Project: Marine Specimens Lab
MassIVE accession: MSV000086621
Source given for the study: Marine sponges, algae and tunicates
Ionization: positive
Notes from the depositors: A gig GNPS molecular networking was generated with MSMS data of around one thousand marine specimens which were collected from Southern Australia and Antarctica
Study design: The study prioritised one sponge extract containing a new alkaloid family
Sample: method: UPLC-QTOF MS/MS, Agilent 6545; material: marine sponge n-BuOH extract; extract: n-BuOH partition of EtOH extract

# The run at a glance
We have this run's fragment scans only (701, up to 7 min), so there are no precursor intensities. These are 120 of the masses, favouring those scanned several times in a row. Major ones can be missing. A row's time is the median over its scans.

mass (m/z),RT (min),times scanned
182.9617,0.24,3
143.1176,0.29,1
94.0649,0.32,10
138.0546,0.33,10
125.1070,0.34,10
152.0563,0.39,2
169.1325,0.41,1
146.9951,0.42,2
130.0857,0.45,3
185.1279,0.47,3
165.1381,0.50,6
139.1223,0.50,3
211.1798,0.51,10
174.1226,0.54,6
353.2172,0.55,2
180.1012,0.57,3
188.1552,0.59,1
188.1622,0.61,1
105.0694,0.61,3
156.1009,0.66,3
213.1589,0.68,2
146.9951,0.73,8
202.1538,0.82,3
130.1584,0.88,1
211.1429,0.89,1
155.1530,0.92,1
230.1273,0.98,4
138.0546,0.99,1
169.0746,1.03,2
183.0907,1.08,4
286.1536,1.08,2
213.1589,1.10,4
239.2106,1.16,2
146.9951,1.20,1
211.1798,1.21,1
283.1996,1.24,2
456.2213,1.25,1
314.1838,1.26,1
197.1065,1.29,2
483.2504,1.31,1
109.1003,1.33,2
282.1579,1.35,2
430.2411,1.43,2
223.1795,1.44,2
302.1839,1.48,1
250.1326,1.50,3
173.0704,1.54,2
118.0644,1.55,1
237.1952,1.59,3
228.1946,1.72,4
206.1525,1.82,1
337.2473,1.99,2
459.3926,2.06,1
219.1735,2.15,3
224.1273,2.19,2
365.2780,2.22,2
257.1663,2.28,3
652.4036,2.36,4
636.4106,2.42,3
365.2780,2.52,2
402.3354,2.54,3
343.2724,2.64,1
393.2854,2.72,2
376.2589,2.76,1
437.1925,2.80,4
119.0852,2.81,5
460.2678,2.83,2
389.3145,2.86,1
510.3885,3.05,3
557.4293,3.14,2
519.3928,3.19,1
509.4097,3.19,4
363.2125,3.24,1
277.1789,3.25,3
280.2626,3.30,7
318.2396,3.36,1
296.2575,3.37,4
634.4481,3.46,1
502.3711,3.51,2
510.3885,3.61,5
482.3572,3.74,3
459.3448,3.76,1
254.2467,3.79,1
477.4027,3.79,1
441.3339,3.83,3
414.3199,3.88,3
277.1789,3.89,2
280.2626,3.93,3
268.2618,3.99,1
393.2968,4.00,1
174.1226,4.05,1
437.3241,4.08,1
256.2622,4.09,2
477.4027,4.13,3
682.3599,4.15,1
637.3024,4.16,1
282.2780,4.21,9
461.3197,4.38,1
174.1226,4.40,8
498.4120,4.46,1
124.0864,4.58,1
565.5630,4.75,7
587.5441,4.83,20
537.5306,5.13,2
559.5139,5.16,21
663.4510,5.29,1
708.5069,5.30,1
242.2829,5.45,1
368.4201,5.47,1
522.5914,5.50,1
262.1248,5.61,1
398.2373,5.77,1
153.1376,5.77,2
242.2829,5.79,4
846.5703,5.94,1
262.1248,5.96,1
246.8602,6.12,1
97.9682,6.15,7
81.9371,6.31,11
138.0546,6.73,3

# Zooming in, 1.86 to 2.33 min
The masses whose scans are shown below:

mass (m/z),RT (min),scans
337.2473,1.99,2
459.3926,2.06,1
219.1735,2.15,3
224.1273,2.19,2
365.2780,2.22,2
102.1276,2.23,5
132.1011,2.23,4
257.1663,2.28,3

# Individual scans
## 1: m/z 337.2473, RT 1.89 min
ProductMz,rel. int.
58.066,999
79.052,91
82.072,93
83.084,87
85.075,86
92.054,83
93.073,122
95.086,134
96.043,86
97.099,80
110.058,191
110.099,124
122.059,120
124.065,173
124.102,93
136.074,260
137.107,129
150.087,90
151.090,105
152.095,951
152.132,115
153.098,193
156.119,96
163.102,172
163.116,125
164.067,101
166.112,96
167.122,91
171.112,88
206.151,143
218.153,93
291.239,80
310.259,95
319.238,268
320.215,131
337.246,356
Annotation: Ion formula probably C19H33N2O3+.
Peaks:
- 337.246 precursor
- 319.238 C19H31N2O2+ (loss of H2O)
- 218.153 C14H20NO+
- 171.112 C8H15N2O2+
- 137.107 C8H13N2+
- 122.059 C7H8NO+
- 95.086 C7H11+
- 85.075 C4H9N2+
- 83.084 C6H11+
- 58.066 C3H8N+
Candidates, with the chance of each:
- CC(=O)Oc1c(C)c(C)c2c(c1C)CCC(C)(CCN(C)C)O2 as [M+NH4]+, p=9%
- CC1(C)CC2(CC(C)(C)N1)OC1(CCCCC1)N(CC1CO1)C2=O as [M+H]+, p=4%
- none of these, p=87%

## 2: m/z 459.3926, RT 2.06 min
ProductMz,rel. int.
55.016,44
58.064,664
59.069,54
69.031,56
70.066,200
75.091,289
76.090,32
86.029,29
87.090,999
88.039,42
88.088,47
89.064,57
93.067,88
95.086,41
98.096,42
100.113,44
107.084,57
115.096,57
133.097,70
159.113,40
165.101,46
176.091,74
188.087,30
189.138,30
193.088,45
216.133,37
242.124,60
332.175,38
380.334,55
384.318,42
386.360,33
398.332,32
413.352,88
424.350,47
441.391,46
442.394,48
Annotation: Small ions: 87.090 C4H11N2+, 75.091 C3H11N2+, 70.066 C4H8N+, 58.064 C3H8N+. Candidate ion formulas, none certain: C29H51N2O2+ 0.50. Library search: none.

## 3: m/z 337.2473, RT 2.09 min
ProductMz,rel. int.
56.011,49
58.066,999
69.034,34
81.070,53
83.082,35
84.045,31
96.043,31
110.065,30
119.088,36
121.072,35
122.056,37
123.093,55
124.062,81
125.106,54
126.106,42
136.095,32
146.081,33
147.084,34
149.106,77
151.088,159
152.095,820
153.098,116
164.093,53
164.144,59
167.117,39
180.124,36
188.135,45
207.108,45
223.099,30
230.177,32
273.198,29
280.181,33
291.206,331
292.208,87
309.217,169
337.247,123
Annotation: Precursor loses C2H4 to 309.217, C2H6O to 291.206. Candidate ion formulas, none certain: C19H33N2O3+ 0.53. Top candidate: [M+H]+ of C19H32N2O3. If C19H33N2O3+: fragments: 309.217 C17H29N2O3+, 291.206 C17H27N2O2+, 164.144 C11H18N+, 151.088 C8H11N2O+, 149.106 C9H13N2+, 125.106 C7H13N2+, 123.093 C7H11N2+, 81.070 C6H9+, 58.066 C3H8N+. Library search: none.

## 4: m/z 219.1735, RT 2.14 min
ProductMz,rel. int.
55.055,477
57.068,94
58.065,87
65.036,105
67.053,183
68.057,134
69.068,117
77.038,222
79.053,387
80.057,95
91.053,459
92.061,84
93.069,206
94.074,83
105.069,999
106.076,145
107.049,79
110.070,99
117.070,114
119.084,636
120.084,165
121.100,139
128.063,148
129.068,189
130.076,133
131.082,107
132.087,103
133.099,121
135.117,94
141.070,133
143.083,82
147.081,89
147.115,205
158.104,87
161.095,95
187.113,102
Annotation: Ion formula C15H23O+; adduct and structure open.
Peaks:
- 161.095 C11H13O+ (loss of C4H10)
- 147.081 C10H11O+ (loss of C5H12)
- 135.117 C10H15+ (loss of C5H8O)
- 121.100 C9H13+ (loss of C6H10O)
- 119.084 C9H11+
- 117.070 C9H9+
- 107.049 C7H7O+
- 105.069 C8H9+
- 93.069 C7H9+
- 91.053 C7H7+
- 79.053 C6H7+
- 77.038 C6H5+
- 67.053 C5H7+
- 55.055 C4H7+

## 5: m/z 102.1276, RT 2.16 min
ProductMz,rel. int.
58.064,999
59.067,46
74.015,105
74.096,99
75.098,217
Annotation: Ion C6H16N+, likely [M+H]+ of C6H15N; structure open. Likely class: Organonitrogen compounds.
Peaks:
- 74.096 C4H12N+ (loss of C2H4)
- 58.064 C3H8N+ (loss of C3H8)
Candidates for C6H15N [M+H]+, with the chance of each:
- Triethylamine, CCN(CC)CC, p=37%
- 1,3-Dimethylbutylamine, CC(C)CC(C)N, p=12%
- hexylamine, CCCCCCN, p=11%
- Dipropylamine, CCCNCCC, p=8%
- none of these, p=32%

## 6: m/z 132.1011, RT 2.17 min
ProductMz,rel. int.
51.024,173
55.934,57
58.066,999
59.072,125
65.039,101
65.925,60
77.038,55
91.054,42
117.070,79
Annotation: Ion formula C6H14NO2+; adduct and structure open. Likely class: Carboxylic acids and derivatives.
Peaks:
- 65.039 C5H5+
- 58.066 C3H8N+ (loss of C3H6O2)
- 51.024 C4H3+

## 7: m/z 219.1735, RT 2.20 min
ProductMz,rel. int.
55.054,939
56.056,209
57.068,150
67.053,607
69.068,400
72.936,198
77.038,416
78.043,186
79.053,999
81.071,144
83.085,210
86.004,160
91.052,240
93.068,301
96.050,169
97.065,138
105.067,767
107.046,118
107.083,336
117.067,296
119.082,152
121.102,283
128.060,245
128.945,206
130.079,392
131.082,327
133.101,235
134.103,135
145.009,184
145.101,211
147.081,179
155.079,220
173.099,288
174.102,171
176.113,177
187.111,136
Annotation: Ion formula C15H23O+; adduct and structure open. Some main peaks are unassigned, so the spectrum may be mixed.

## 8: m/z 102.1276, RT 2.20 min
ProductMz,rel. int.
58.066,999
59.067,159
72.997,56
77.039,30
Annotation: Ion C6H16N+, likely [M+H]+ of C6H15N; structure open. Likely class: Organonitrogen compounds.
Peaks:
- 58.066 C3H8N+ (loss of C3H8)
Candidates for C6H15N [M+H]+, with the chance of each:
- Triethylamine, CCN(CC)CC, p=36%
- 1,3-Dimethylbutylamine, CC(C)CC(C)N, p=14%
- Dipropylamine, CCCNCCC, p=9%
- none of these, p=41%

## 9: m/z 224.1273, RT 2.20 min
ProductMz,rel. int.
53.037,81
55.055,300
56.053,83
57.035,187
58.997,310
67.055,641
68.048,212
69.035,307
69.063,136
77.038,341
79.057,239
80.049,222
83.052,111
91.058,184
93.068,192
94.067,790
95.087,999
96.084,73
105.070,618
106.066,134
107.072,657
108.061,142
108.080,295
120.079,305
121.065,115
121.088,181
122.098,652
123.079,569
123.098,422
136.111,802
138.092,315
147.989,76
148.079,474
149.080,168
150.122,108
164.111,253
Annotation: Ion formula C12H18NO3+; adduct and structure open.
Peaks:
- 138.092 C8H12NO+ (loss of C4H6O2)
- 136.111 C9H14N+ (loss of C3H4O3)
- 122.098 C8H12N+
- 121.065 C8H9O+
- 108.080 C7H10N+
- 106.066 C7H8N+
- 105.070 C8H9+
- 95.087 C7H11+
- 94.067 C6H8N+
- 80.049 C5H6N+
- 77.038 C6H5+
- 69.035 C4H5O+
- 67.055 C5H7+
- 55.055 C4H7+

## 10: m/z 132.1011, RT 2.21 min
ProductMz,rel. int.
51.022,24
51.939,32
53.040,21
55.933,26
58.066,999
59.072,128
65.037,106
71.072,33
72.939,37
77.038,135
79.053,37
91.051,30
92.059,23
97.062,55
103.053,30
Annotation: Ion formula C6H14NO2+; adduct and structure open. Likely class: Carboxylic acids and derivatives. This scan alone may not settle the call.
Peaks:
- 65.037 C5H5+
- 58.066 C3H8N+ (loss of C3H6O2)

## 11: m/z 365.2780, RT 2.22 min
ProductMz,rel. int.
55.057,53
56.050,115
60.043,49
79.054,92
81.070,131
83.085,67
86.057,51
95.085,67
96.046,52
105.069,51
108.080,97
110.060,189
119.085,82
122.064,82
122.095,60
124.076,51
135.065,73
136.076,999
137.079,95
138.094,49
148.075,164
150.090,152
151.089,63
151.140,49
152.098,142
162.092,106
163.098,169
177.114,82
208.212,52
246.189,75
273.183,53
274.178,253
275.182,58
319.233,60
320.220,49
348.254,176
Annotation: Precursor loses NH3 to 348.254. Small ions: 83.085 C6H11+, 81.070 C6H9+, 56.050 C3H6N+. No formula scored well. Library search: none.

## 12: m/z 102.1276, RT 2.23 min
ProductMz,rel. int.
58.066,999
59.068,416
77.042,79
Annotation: Ion C6H16N+, likely [M+H]+ of C6H15N; structure open.
Peaks:
- 58.066 C3H8N+ (loss of C3H8)
Candidates for C6H15N [M+H]+, with the chance of each:
- Triethylamine, CCN(CC)CC, p=34%
- Dipropylamine, CCCNCCC, p=11%
- hexylamine, CCCCCCN, p=7%
- none of these, p=48%

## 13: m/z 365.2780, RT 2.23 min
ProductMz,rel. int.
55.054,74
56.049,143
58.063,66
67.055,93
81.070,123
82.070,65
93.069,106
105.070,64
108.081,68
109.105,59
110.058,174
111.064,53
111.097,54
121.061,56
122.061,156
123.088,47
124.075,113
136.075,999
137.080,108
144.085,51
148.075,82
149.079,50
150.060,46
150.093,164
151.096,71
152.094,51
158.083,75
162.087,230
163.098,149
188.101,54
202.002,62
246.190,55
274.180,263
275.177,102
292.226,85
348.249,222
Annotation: Small ions: 108.081 C7H10N+, 105.070 C8H9+, 81.070 C6H9+, 67.055 C5H7+, 56.049 C3H6N+, 55.054 C4H7+. No formula scored well. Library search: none.

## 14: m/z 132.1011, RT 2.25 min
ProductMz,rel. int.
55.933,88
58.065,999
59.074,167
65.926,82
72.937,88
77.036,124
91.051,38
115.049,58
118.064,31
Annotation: Ion formula C6H14NO2+; adduct and structure open. Likely class: Carboxylic acids and derivatives.
Peaks:
- 58.065 C3H8N+ (loss of C3H6O2)

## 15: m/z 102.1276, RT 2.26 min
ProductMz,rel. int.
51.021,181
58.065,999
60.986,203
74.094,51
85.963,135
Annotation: Ion C6H16N+, likely [M+H]+ of C6H15N; structure open. Likely class: Organonitrogen compounds.
Peaks:
- 58.065 C3H8N+ (loss of C3H8)
Candidates for C6H15N [M+H]+, with the chance of each:
- Triethylamine, CCN(CC)CC, p=37%
- hexylamine, CCCCCCN, p=9%
- 4-methylpentan-1-amine, CC(C)CCCN, p=8%
- N,N-dimethylbutylamine, CCCCN(C)C, p=7%
- none of these, p=39%

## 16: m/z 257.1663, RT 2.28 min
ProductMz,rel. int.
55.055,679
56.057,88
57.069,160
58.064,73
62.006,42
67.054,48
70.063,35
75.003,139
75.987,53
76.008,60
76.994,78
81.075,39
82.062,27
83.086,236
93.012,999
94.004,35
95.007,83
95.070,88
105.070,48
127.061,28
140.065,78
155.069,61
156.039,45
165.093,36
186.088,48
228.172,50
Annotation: Ion C13H25N2OS+, likely [M+H]+ of C13H24N2OS; structure open. This scan alone may not settle the call.
Peaks:
- 105.070 C8H9+
- 83.086 C6H11+
- 67.054 C5H7+
- 62.006 CH4NS+
- 58.064 C3H8N+
- 57.069 C4H9+
- 55.055 C4H7+
Candidates for C13H24N2OS [M+H]+, with the chance of each:
- ON(C(=S)NC1CCCCC1)C1CCCCC1, p=9%
- 1,3-dicyclohexyl-1-sulfanylurea, O=C(NC1CCCCC1)N(S)C1CCCCC1, p=4%
- cyclohexyl-(cyclohexylamino)carbamothioic S-acid, O=C(S)N(NC1CCCCC1)C1CCCCC1, p=3%
- none of these, p=84%

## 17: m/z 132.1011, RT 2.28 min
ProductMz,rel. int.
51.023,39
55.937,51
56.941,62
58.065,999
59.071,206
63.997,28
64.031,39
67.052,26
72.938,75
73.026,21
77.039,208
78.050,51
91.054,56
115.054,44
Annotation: Ion C6H14NO2+, likely [M+H]+ of C6H13NO2; structure open. Likely class: Carboxylic acids and derivatives.
Peaks:
- 58.065 C3H8N+ (loss of C3H6O2)

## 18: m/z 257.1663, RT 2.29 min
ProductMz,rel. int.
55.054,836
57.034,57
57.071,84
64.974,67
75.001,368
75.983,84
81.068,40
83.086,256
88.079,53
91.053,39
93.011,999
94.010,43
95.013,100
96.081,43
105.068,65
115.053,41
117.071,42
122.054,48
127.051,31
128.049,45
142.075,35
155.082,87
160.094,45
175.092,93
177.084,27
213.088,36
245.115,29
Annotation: Ion C13H25N2OS+, likely [M+H]+ of C13H24N2OS; structure open.
Peaks:
- 115.053 C9H7+
- 105.068 C8H9+
- 96.081 C6H10N+
- 83.086 C6H11+
- 57.071 C4H9+
- 57.034 C3H5O+
- 55.054 C4H7+

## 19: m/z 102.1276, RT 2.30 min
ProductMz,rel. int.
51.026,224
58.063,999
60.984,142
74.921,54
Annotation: Ion formula C6H16N+; adduct and structure open. Some main peaks are unassigned, so the spectrum may be mixed.

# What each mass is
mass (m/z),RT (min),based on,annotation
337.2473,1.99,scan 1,tentatively C19H33N2O3+
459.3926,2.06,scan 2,unknown
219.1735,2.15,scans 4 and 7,C15H23O+
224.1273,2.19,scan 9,C12H18NO3+
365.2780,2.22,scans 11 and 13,unknown
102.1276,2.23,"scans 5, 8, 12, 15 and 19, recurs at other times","probably C6H15N [M+H]+ (perhaps background, or a peak's tail)"
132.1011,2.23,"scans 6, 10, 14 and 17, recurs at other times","probably C6H13NO2 [M+H]+ (perhaps background, or a peak's tail)"
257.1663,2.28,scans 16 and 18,probably C13H24N2OS [M+H]+